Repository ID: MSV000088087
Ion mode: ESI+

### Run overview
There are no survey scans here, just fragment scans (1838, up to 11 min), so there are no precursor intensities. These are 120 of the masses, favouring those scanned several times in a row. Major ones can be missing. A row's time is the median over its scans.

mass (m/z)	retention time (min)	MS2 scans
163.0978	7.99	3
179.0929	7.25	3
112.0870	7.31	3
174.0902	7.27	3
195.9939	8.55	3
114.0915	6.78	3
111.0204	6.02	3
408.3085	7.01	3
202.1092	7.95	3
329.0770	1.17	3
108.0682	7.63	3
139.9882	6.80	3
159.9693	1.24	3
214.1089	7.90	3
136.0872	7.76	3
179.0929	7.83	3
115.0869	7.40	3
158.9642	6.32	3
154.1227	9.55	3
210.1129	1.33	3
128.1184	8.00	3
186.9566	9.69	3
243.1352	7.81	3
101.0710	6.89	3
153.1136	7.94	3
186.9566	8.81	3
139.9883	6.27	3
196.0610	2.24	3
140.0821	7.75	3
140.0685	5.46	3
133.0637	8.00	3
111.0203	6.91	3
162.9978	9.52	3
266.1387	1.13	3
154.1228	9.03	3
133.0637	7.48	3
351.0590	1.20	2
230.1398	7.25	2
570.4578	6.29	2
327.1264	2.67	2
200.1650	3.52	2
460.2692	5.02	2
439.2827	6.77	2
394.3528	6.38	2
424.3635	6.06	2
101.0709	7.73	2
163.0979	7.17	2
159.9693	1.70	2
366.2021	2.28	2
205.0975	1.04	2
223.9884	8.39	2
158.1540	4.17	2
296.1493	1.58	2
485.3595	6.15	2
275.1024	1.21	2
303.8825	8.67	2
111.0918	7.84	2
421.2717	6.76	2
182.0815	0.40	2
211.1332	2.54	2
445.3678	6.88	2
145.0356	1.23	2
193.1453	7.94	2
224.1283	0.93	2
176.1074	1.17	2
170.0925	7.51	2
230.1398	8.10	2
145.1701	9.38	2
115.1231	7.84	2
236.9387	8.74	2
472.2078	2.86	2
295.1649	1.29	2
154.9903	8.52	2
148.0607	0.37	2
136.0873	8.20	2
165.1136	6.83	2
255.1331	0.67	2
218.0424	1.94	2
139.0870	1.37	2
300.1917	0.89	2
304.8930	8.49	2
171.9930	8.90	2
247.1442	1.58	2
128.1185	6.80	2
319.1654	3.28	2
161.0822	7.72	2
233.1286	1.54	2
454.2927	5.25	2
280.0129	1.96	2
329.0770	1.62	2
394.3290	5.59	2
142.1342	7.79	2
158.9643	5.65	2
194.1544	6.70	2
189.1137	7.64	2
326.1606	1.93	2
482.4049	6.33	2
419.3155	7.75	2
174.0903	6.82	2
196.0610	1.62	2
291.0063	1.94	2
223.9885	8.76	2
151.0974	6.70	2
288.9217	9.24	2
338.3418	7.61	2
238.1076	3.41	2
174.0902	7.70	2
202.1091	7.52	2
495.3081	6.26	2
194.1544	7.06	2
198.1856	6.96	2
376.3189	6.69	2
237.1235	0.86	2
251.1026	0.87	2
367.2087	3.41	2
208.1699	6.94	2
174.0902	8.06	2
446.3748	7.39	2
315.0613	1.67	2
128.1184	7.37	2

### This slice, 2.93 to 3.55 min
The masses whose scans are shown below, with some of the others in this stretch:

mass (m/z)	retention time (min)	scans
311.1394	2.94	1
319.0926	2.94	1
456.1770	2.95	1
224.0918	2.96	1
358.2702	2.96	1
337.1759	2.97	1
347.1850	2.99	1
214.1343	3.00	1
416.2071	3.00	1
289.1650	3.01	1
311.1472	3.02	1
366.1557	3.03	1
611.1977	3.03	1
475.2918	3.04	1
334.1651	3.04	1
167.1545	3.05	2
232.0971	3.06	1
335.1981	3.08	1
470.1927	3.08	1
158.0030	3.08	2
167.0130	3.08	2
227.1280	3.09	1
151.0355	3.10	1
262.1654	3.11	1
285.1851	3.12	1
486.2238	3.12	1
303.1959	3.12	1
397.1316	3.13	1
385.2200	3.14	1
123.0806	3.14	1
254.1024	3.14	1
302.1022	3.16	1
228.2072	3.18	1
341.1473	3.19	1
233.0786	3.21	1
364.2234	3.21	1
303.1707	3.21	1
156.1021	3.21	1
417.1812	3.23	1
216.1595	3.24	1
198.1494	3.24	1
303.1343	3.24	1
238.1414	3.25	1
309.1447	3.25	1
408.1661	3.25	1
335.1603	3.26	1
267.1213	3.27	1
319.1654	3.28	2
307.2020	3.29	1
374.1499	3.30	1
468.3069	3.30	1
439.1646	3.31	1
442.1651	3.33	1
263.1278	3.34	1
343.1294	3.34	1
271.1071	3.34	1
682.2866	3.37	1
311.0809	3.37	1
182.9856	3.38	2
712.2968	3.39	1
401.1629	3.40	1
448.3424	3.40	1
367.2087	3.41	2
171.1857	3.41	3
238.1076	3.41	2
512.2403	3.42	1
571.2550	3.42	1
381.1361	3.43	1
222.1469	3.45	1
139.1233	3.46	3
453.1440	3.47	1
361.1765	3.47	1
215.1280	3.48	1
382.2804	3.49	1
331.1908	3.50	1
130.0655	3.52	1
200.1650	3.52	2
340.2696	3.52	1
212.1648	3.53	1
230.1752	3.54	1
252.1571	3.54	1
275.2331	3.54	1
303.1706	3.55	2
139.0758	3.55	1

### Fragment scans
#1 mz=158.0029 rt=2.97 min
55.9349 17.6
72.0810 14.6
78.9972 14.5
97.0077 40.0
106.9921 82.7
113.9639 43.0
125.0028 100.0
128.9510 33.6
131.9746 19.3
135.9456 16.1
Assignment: No confident match or formula.

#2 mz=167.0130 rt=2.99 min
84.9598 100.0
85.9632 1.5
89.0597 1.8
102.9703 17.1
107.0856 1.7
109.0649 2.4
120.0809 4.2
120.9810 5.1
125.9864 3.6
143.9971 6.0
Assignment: Likely inorganic or metal-containing ion.

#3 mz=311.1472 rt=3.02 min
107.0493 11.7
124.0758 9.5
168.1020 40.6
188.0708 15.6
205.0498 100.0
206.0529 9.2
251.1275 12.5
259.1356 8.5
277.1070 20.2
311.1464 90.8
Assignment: The ion is C14H24NaO6+. Another ion of the same compound would help confirm this. Much of the strong signal is not assigned to this ion.

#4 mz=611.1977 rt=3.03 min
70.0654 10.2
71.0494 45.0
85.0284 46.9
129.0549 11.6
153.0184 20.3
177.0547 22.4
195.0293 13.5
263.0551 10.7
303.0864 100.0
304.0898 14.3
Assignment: Small ions: 129.0549 C6H9O3+, 85.0284 C4H5O2+, 71.0494 C4H7O+, 70.0654 C4H8N+.

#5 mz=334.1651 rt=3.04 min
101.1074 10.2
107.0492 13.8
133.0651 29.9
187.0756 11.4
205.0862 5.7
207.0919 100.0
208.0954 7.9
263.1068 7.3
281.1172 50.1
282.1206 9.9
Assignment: The ion is C18H24NO5+. This scan alone may not settle the call. Much of the strong signal is not assigned to this ion.

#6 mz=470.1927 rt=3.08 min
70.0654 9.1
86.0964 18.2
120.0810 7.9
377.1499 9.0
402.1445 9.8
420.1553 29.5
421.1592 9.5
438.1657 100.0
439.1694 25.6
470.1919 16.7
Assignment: C24H28N3O7+; most likely C24H27N3O7 as [M+H]+. No structure assigned.
Peak formulas, by exact mass:
470.1919 C24H28N3O7+ precursor
438.1657 C23H24N3O6+ (CH4O lost)
420.1553 C23H22N3O5+
402.1445 C23H20N3O4+
377.1499 C22H21N2O4+ (C2H7NO3 lost)
120.0810 C8H10N+
86.0964 C5H12N+
70.0654 C4H8N+

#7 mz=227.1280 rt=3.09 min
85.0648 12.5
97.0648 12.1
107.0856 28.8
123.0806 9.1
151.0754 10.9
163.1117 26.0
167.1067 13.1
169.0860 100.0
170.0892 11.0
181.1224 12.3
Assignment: The ion is C12H19O4+.
Peak formulas, by exact mass:
181.1224 C11H17O2+ (CH2O2 lost)
169.0860 C9H13O3+ (C3H6O lost)
167.1067 C10H15O2+ (C2H4O2 lost)
163.1117 C11H15O+ (CH2O2 + H2O lost)
151.0754 C9H11O2+ (C3H8O2 lost)
123.0806 C8H11O+ (C4H8O3 lost)
107.0856 C8H11+ (C4H8O4 lost)
97.0648 C6H9O+ (C6H10O3 lost)
85.0648 C5H9O+ (C7H10O3 lost)

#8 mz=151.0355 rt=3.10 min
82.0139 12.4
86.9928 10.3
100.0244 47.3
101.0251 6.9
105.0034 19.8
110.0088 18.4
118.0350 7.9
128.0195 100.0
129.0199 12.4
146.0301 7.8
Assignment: Reads as magnesium adduct ion (MgC5H7N2O2+).

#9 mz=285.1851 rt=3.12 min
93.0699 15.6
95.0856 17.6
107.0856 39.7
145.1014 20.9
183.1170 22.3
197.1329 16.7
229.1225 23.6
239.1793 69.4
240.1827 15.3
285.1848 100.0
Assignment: The ion is C19H25O2+.
Peak formulas, by exact mass:
285.1848 C19H25O2+ precursor
239.1793 C18H23+ (CH2O2 lost)
229.1225 C15H17O2+ (C4H8 lost)
197.1329 C15H17+ (C4H8O2 lost)
183.1170 C14H15+ (C5H10O2 lost)
145.1014 C11H13+ (C8H12O2 lost)
107.0856 C8H11+ (C11H14O2 lost)
95.0856 C7H11+ (C12H14O2 lost)
93.0699 C7H9+ (C12H16O2 lost)

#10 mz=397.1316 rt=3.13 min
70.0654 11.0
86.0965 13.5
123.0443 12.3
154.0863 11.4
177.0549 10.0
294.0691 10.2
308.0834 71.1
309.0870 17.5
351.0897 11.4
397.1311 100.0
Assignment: Tentative composition C22H22ClN2O3+.
Peak formulas, by exact mass:
397.1311 C22H22ClN2O3+ precursor
351.0897 C20H16ClN2O2+ (C2H6O lost)
308.0834 C19H15ClNO+ (C3H7NO2 lost)
294.0691 C18H13ClNO+ (C4H9NO2 lost)
177.0549 C10H9O3+
154.0863 C8H12NO2+
123.0443 C7H7O2+
86.0965 C5H12N+
70.0654 C4H8N+
Ranked candidates:
CCOC(=O)N1CCC2(CC1)OC21c2ccc(Cl)cc2C=Cc2cccnc21 as [M+H]+ (in silico) 5%
CCOC(=O)N1C(O)CC(=C2c3ccc(Cl)cc3CCc3cccnc32)CC1O as [M+H-H2O]+ 4%
CCOC(=O)N1CCC(=C2c3ccc(Cl)c(O)c3C=Cc3cccnc32)CC1 as [M+H]+ (in silico) 3%
not listed 88%

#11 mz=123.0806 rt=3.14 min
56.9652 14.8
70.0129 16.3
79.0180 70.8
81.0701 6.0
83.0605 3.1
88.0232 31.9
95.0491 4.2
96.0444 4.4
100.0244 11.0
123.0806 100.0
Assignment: C8H11O+; most likely C8H10O as [M+H]+. No structure assigned.

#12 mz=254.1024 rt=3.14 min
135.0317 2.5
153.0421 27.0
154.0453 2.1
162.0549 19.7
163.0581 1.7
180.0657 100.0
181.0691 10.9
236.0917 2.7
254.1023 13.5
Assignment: C12H16NO5+; most likely C12H15NO5 as [M+H]+. No structure assigned. Class: Carboxylic acids and derivatives.
Peak formulas, by exact mass:
254.1023 C12H16NO5+ precursor
180.0657 C9H10NO3+ (C3H6O2 lost)
162.0549 C9H8NO2+ (C3H8O3 lost)
153.0421 C7H7NO3+•
Ranked candidates for C12H15NO5 [M+H]+:
CCOC(=O)C(C)Nc1cc(C(=O)O)ccc1O (in silico) 18%
not listed 82%

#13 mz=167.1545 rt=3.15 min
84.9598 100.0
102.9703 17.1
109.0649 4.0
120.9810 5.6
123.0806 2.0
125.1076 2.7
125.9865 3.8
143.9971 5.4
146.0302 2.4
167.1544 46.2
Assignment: Tentative composition C10H19N2+. The call may need more than this one scan. Much of the strong signal is not assigned to this ion.

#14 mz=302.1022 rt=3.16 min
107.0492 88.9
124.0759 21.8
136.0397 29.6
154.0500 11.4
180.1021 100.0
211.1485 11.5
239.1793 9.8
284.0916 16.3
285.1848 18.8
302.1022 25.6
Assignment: C16H16NO5+; most likely C16H15NO5 as [M+H]+. No structure assigned. Class: Benzene and substituted derivatives.
Peak formulas, by exact mass:
302.1022 C16H16NO5+ precursor
284.0916 C16H14NO4+ (H2O lost)
154.0500 C7H8NO3+ (C9H8O2 lost)
136.0397 C7H6NO2+ (C9H10O3 lost)
124.0759 C7H10NO+ (C9H6O4 lost)
107.0492 C7H7O+ (C9H9NO4 lost)

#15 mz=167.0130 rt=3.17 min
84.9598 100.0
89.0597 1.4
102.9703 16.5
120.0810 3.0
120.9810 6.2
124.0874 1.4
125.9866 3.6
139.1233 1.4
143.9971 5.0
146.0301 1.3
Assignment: Likely inorganic or metal-containing ion.

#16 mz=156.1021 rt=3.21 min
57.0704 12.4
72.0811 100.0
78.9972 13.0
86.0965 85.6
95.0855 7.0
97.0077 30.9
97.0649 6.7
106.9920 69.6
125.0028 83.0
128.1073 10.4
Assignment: The ion is C8H14NO2+.
Peak formulas, by exact mass:
128.1073 C7H14NO+ (CO lost)
97.0649 C6H9O+ (C2H5NO lost)
95.0855 C7H11+ (CH3NO2 lost)
86.0965 C5H12N+ (C3H2O2 lost)
72.0811 C4H10N+ (C4H4O2 lost)
57.0704 C4H9+ (C4H5NO2 lost)
Ranked candidates for C8H15NO3 [M+H-H2O]+:
3-methyl-2-(propanoylamino)butanoic acid, CCC(=O)NC(C(=O)O)C(C)C 18%
not listed 82%

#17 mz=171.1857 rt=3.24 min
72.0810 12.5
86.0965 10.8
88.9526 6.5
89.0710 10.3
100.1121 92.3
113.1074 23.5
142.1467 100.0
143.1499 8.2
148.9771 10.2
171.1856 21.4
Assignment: C10H23N2+; most likely C10H22N2 as [M+H]+. No structure assigned.
Peak formulas, by exact mass:
171.1856 C10H23N2+ precursor
113.1074 C6H13N2+ (C4H10 lost)
100.1121 C6H14N+ (C4H9N lost)
86.0965 C5H12N+ (C5H11N lost)
72.0810 C4H10N+ (C6H13N lost)
Ranked candidates for C10H22N2 [M+H]+:
N,N,N',N'-tetraethylethene-1,2-diamine, CCN(C=CN(CC)CC)CC 15%
not listed 85%

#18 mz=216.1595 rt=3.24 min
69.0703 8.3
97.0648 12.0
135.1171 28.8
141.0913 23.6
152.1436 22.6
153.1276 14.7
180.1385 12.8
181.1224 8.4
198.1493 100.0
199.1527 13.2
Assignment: C11H22NO3+; most likely C11H21NO3 as [M+H]+. No structure assigned.
Peak formulas, by exact mass:
198.1493 C11H20NO2+ (H2O lost)
181.1224 C11H17O2+ (H2O + NH3 lost)
180.1385 C11H18NO+ (2 H2O lost)
153.1276 C10H17O+ (CH5NO2 lost)
152.1436 C10H18N+ (CH2O2 + H2O lost)
141.0913 C8H13O2+ (C3H9NO lost)
135.1171 C10H15+
97.0648 C6H9O+ (C5H13NO2 lost)
69.0703 C5H9+ (C6H13NO3 lost)
Ranked candidates for C11H21NO3 [M+H]+:
11-amino-11-oxoundecanoic acid, NC(=O)CCCCCCCCCC(=O)O (in silico) 19%
11-amino-2-oxoundecanoic acid, NCCCCCCCCCC(=O)C(=O)O 3%
not listed 78%

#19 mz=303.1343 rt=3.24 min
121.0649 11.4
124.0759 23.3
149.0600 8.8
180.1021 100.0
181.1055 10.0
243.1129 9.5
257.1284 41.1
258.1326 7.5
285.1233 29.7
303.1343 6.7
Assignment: The ion is C16H19N2O4+.
Peak formulas, by exact mass:
303.1343 C16H19N2O4+ precursor
285.1233 C16H17N2O3+ (H2O lost)
257.1284 C15H17N2O2+ (CH2O2 lost)
243.1129 C14H15N2O2+ (C2H4O2 lost)
180.1021 C10H14NO2+ (C6H5NO2 lost)
149.0600 C9H9O2+ (C7H10N2O2 lost)
124.0759 C7H10NO+ (C9H9NO3 lost)
121.0649 C8H9O+ (C8H10N2O3 lost)

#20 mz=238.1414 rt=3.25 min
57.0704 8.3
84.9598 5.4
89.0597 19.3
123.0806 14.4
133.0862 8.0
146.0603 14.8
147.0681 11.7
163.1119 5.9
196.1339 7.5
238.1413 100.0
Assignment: Comes out with scan 18, and together they fit one molecule, C11H21NO3, as [M+H]+ there and [M+Na]+ here. So this ion is probably C11H21NNaO3+.
Peak formulas, by exact mass:
238.1413 C11H21NNaO3+ precursor
196.1339 C11H18NO2+
163.1119 C11H15O+
123.0806 C8H11O+
57.0704 C4H9+ (C7H12NNaO3 lost)

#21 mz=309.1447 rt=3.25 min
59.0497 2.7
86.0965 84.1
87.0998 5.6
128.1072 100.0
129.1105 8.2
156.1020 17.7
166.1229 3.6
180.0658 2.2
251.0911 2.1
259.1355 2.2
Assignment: Tentative formulas, best first: C15H21N2O5+ 0.57. If right, neutral C15H20N2O5, [M+H]+. Assuming C15H21N2O5+: fragment formulas: 156.1020 C8H14NO2+, 128.1072 C7H14NO+, 86.0965 C5H12N+.

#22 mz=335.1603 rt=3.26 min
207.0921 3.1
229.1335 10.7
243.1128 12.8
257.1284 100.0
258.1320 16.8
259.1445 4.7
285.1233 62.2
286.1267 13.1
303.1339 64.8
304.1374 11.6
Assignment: C17H23N2O5+; most likely C17H22N2O5 as [M+H]+. No structure assigned.
Peak formulas, by exact mass:
303.1339 C16H19N2O4+ (CH4O lost)
285.1233 C16H17N2O3+
259.1445 C15H19N2O2+ (C2H4O3 lost)
257.1284 C15H17N2O2+ (C2H6O3 lost)
243.1128 C14H15N2O2+ (C3H8O3 lost)
229.1335 C14H17N2O+ (C3H6O4 lost)

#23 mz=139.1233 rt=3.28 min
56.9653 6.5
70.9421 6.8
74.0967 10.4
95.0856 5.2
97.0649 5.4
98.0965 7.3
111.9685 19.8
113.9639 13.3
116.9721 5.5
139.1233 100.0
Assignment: Tentative composition C8H15N2+. The call may need more than this one scan.

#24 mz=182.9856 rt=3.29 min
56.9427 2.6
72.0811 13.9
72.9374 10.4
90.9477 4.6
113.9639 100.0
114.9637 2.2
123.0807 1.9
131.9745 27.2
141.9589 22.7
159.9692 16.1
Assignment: Likely inorganic or metal-containing ion.

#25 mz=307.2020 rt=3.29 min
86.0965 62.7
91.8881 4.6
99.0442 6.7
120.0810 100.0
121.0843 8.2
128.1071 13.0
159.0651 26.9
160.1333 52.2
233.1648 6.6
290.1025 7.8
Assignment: C17H27N2O3+; most likely C17H26N2O3 as [M+H]+. No structure assigned.
Peak formulas, by exact mass:
233.1648 C14H21N2O+ (C3H6O2 lost)
160.1333 C8H18NO2+ (C9H9NO lost)
128.1071 C7H14NO+ (C10H13NO2 lost)
120.0810 C8H10N+ (C9H17NO3 lost)
99.0442 C5H7O2+
86.0965 C5H12N+
Ranked candidates for C17H26N2O3 [M+H]+:
CCOC(=O)C(CC(C)C)NC(=O)C(N)Cc1ccccc1 (in silico) 20%
not listed 80%

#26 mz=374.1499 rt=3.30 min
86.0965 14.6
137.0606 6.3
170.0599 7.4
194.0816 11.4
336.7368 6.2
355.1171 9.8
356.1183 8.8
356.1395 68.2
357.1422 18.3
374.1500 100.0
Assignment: C22H20N3O3+; most likely C22H19N3O3 as [M+H]+. No structure assigned.
Peak formulas, by exact mass:
374.1500 C22H20N3O3+ precursor
356.1395 C22H18N3O2+ (H2O lost)
194.0816 C10H12NO3+ (C12H8N2 lost)
170.0599 C11H8NO+
137.0606 C8H9O2+

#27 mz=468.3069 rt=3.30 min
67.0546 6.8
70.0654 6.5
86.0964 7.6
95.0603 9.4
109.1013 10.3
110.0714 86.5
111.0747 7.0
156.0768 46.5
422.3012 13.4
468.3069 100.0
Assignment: C24H42N3O6+; most likely C24H41N3O6 as [M+H]+. No structure assigned.
Peak formulas, by exact mass:
468.3069 C24H42N3O6+ precursor
422.3012 C23H40N3O4+ (CH2O2 lost)
156.0768 C6H10N3O2+
110.0714 C5H8N3+
109.1013 C8H13+
95.0603 C5H7N2+
86.0964 C5H12N+
70.0654 C4H8N+
67.0546 C5H7+

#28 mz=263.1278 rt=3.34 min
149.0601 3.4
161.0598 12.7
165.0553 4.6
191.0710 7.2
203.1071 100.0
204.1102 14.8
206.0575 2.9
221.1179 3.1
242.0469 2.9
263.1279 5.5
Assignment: The ion is C15H19O4+.
Peak formulas, by exact mass:
263.1279 C15H19O4+ precursor
203.1071 C13H15O2+ (C2H4O2 lost)
191.0710 C11H11O3+ (C4H8O lost)
165.0553 C9H9O3+ (C6H10O lost)
161.0598 C10H9O2+ (C5H10O2 lost)

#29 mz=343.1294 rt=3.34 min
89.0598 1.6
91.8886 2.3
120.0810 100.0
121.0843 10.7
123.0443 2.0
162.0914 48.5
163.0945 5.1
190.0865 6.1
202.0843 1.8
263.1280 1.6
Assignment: Tentative formulas, best first: C18H19N2O5+ 0.59. If right, neutral C18H18N2O5, [M+H]+. Assuming C18H19N2O5+: assigned product ions: 190.0865 C11H12NO2+, 162.0914 C10H12NO+, 120.0810 C8H10N+.

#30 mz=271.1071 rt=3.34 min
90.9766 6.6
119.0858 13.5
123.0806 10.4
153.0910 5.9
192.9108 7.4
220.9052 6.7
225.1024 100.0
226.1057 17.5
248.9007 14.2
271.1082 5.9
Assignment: Tentative composition C15H15N2O3+.
Peak formulas, by exact mass:
271.1082 C15H15N2O3+ precursor
225.1024 C14H13N2O+ (CH2O2 lost)
123.0806 C8H11O+ (C7H4N2O2 lost)
119.0858 C9H11+ (C6H4N2O3 lost)
Ranked candidates for C15H14N2O3 [M+H]+:
3-phenyl-2-(pyridine-3-carbonylamino)propanoic acid, O=C(NC(Cc1ccccc1)C(=O)O)c1cccnc1 5%
2-[4-(pyridine-3-carbonylamino)phenyl]propanoic acid, CC(C(=O)O)c1ccc(NC(=O)c2cccnc2)cc1 4%
3-phenyl-2-(pyridine-2-carbonylamino)propanoic acid, O=C(NC(Cc1ccccc1)C(=O)O)c1ccccn1 3%
not listed 88%

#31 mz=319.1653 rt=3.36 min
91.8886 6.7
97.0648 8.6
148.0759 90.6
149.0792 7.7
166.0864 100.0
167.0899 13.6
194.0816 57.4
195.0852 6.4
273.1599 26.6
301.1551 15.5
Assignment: C17H23N2O4+; most likely C17H22N2O4 as [M+H]+. No structure assigned.
Peak formulas, by exact mass:
301.1551 C17H21N2O3+ (H2O lost)
273.1599 C16H21N2O2+ (CH2O2 lost)
194.0816 C10H12NO3+ (C7H11NO lost)
166.0864 C9H12NO2+ (C8H11NO2 lost)
148.0759 C9H10NO+ (C8H13NO3 lost)
97.0648 C6H9O+

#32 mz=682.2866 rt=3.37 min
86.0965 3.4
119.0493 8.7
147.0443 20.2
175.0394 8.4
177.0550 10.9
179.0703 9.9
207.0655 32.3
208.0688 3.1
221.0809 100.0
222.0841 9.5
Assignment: Tentative composition C36H44NO12+. Another ion of the same compound would help confirm this.
Peak formulas, by exact mass:
221.0809 C12H13O4+
207.0655 C11H11O4+
179.0703 C10H11O3+
177.0550 C10H9O3+
175.0394 C10H7O3+
147.0443 C9H7O2+
119.0493 C8H7O+

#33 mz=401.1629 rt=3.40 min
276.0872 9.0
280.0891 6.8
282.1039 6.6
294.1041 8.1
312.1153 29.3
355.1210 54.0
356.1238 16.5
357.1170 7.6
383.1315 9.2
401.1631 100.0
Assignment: Losses from the precursor: C2H6O to 355.1210.

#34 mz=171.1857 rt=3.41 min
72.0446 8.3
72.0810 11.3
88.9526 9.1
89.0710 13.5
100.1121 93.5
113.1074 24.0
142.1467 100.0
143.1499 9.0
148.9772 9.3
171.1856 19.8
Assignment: C10H23N2+; most likely C10H22N2 as [M+H]+. No structure assigned.
Peak formulas, by exact mass:
171.1856 C10H23N2+ precursor
113.1074 C6H13N2+ (C4H10 lost)
100.1121 C6H14N+ (C4H9N lost)
72.0810 C4H10N+ (C6H13N lost)
Ranked candidates for C10H22N2 [M+H]+:
N,N,N',N'-tetraethylethene-1,2-diamine, CCN(C=CN(CC)CC)CC 15%
not listed 85%

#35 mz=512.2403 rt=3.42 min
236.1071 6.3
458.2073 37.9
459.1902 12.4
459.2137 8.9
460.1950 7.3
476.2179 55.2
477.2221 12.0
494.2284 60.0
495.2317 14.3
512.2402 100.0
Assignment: Tentative formulas, best first: C27H34N3O7+ 0.12.

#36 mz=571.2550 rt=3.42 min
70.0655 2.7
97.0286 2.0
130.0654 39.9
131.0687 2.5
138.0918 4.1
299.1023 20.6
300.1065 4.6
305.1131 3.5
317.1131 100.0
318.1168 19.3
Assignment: C32H35N4O6+; most likely C32H34N4O6 as [M+H]+. No structure assigned.
Peak formulas, by exact mass:
317.1131 C16H17N2O5+
299.1023 C16H15N2O4+
138.0918 C8H12NO+
130.0654 C9H8N+

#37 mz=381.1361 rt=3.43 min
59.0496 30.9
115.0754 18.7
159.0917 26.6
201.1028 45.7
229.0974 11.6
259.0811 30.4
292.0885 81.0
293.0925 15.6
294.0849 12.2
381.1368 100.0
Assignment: Small ions: 159.0917 C10H11N2+, 115.0754 C6H11O2+, 59.0496 C3H7O+.

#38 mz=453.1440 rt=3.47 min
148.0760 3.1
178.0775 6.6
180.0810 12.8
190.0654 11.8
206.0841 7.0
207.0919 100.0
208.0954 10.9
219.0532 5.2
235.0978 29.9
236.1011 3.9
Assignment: The ion is C22H22ClN6O3+.
Peak formulas, by exact mass:
235.0978 C14H11N4+
219.0532 C8H12ClN2O3+
207.0919 C14H11N2+
190.0654 C14H8N+
180.0810 C13H10N+

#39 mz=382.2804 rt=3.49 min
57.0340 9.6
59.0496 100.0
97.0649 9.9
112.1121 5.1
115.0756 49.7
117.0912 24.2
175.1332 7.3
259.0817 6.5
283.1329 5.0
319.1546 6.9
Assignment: C18H40NO7+; most likely C18H36O7 as [M+NH4]+. No structure assigned. Class: Organooxygen compounds.
Peak formulas, by exact mass:
175.1332 C9H19O3+
117.0912 C6H13O2+
115.0756 C6H11O2+
97.0649 C6H9O+
59.0496 C3H7O+
57.0340 C3H5O+

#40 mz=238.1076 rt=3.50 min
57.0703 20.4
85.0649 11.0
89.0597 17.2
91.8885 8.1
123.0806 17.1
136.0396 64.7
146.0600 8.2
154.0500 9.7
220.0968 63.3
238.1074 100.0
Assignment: The ion is C12H16NO4+.
Peak formulas, by exact mass:
238.1074 C12H16NO4+ precursor
220.0968 C12H14NO3+ (H2O lost)
154.0500 C7H8NO3+ (C5H8O lost)
146.0600 C9H8NO+ (C3H8O3 lost)
136.0396 C7H6NO2+ (C5H10O2 lost)
123.0806 C8H11O+ (C4H5NO3 lost)
89.0597 C4H9O2+ (C8H7NO2 lost)
85.0649 C5H9O+ (C7H7NO3 lost)
57.0703 C4H9+ (C8H7NO4 lost)

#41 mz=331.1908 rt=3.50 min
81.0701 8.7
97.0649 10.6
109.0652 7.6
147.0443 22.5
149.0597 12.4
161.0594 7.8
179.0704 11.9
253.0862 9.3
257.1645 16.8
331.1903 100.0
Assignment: Tentative composition C20H27O4+.
Peak formulas, by exact mass:
331.1903 C20H27O4+ precursor
179.0704 C10H11O3+ (C10H16O lost)
161.0594 C10H9O2+ (C10H18O2 lost)
149.0597 C9H9O2+ (C11H18O2 lost)
147.0443 C9H7O2+ (C11H20O2 lost)
109.0652 C7H9O+
97.0649 C6H9O+
81.0701 C6H9+

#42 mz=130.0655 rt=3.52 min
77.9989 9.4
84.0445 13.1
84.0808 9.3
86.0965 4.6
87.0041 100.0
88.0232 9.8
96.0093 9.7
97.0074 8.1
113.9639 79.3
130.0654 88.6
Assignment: Tentative composition C9H8N+. Possibly formed in the source. Much of the strong signal is not assigned to this ion.

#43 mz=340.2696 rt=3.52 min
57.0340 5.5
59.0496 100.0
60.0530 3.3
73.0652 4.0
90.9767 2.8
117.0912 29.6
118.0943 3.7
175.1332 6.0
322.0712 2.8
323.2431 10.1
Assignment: C16H38NO6+; most likely C16H34O6 as [M+NH4]+. No structure assigned. Class: Organooxygen compounds.
Peak formulas, by exact mass:
323.2431 C16H35O6+ (NH3 lost)
175.1332 C9H19O3+
117.0912 C6H13O2+
59.0496 C3H7O+
57.0340 C3H5O+
Ranked candidates for C16H34O6 [M+NH4]+:
COCC(C)OCC(C)OCC(C)OCC(C)OCC(C)O 10%
COC(C)COC(C)COC(C)COC(C)COC(C)CO 10%
not listed 80%

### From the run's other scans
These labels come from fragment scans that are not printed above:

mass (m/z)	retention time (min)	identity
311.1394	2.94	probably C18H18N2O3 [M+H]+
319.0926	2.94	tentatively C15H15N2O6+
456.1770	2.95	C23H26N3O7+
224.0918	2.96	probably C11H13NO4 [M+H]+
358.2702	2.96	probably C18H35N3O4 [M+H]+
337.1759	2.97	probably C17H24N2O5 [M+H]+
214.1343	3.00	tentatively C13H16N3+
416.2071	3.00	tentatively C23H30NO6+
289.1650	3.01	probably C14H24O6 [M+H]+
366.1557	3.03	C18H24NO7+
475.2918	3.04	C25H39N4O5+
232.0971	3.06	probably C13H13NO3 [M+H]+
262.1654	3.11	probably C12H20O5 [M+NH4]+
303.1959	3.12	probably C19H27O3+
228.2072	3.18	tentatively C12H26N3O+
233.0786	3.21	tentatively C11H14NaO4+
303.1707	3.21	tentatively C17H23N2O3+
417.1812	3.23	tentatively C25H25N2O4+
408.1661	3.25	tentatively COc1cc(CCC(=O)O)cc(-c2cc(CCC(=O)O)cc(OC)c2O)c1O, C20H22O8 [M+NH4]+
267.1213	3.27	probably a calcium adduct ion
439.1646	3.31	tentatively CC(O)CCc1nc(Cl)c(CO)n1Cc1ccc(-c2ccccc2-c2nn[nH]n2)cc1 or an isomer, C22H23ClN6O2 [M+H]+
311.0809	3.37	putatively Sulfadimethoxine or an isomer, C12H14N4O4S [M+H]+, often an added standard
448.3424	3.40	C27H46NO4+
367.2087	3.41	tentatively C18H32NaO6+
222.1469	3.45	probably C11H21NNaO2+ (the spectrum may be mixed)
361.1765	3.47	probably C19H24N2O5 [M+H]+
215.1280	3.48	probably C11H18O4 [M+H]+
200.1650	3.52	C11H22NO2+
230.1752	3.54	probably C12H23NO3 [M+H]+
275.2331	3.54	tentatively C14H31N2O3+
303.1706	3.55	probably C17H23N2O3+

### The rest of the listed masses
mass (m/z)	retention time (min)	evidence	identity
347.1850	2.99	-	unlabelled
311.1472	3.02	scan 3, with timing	probably [M+Na]+ of the molecule that gives 289.1650 (C14H24O6)
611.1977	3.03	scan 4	unlabelled
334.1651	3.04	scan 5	probably C18H24NO5+ (the spectrum may be mixed)
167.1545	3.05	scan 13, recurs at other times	tentatively C10H19N2+ (the spectrum may be mixed) (perhaps background, or a peak's tail)
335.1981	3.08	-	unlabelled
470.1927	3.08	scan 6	probably C24H27N3O7 [M+H]+
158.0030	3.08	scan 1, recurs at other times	unlabelled (perhaps background, or a peak's tail)
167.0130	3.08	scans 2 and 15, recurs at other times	probably an inorganic or metal-containing ion (perhaps background, or a peak's tail)
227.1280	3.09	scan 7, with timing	probably [M+H-H2O]+ of the molecule that gives 262.1654 (C12H20O5)
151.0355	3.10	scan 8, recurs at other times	probably a magnesium adduct ion (perhaps background, or a peak's tail)
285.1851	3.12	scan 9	C19H25O2+
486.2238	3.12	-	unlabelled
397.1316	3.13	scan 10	tentatively C22H22ClN2O3+
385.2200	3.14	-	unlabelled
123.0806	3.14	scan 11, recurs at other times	probably C8H10O [M+H]+ (perhaps background, or a peak's tail)
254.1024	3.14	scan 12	probably C12H15NO5 [M+H]+
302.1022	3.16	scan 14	probably C16H15NO5 [M+H]+
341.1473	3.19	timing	probably [M+Na]+ of the molecule that gives 319.1654 (C17H22N2O4)
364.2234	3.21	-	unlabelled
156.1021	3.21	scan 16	C8H14NO2+
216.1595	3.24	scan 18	probably C11H21NO3 [M+H]+
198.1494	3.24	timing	probably [M+H-H2O]+ of the molecule that gives 216.1595 (C11H21NO3)
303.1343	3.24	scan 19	C16H19N2O4+
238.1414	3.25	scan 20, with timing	probably [M+Na]+ of the molecule that gives 216.1595 (C11H21NO3)
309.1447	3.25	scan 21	unlabelled
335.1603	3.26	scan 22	probably C17H22N2O5 [M+H]+
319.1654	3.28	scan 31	probably C17H22N2O4 [M+H]+
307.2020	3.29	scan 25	probably C17H26N2O3 [M+H]+
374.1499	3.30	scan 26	probably C22H19N3O3 [M+H]+
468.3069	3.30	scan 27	probably C24H41N3O6 [M+H]+
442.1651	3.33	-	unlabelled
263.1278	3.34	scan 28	C15H19O4+
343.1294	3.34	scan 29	unlabelled
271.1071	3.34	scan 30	tentatively C15H15N2O3+
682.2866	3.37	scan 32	tentatively C36H44NO12+
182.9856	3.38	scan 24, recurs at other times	probably an inorganic or metal-containing ion (perhaps background, or a peak's tail)
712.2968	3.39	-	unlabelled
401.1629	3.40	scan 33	unlabelled
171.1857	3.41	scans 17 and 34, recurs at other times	probably C10H22N2 [M+H]+ (perhaps background, or a peak's tail)
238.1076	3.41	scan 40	C12H16NO4+
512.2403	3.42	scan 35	unlabelled
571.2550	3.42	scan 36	probably C32H34N4O6 [M+H]+
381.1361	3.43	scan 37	unlabelled
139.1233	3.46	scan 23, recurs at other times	tentatively C8H15N2+ (perhaps background, or a peak's tail)
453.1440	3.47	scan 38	C22H22ClN6O3+
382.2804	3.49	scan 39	probably C18H36O7 [M+NH4]+
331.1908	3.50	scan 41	tentatively C20H27O4+
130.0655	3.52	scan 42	tentatively C9H8N+ (the spectrum may be mixed)
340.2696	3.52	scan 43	probably C16H34O6 [M+NH4]+
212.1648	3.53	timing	probably [M+H-H2O]+ of the molecule that gives 230.1752 (C12H23NO3)
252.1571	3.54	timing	probably [M+Na]+ of the molecule that gives 230.1752 (C12H23NO3)
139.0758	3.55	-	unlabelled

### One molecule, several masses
- At 3.01 min, 2 masses probably come from one molecule, C14H24O6: 289.1650 [M+H]+ and 311.1472 [M+Na]+.
- At 3.11 min, 2 masses probably come from one molecule, C12H20O5: 262.1654 [M+NH4]+ and 227.1280 [M+H-H2O]+.
- At 3.24 min, 3 masses probably come from one molecule, C11H21NO3: 216.1595 [M+H]+, 238.1414 [M+Na]+ and 198.1494 [M+H-H2O]+.
- At 3.28 min, 2 masses probably come from one molecule, C17H22N2O4: 319.1654 [M+H]+ and 341.1473 [M+Na]+.
- At 3.54 min, 3 masses probably come from one molecule, C12H23NO3: 230.1752 [M+H]+, 252.1571 [M+Na]+ and 212.1648 [M+H-H2O]+.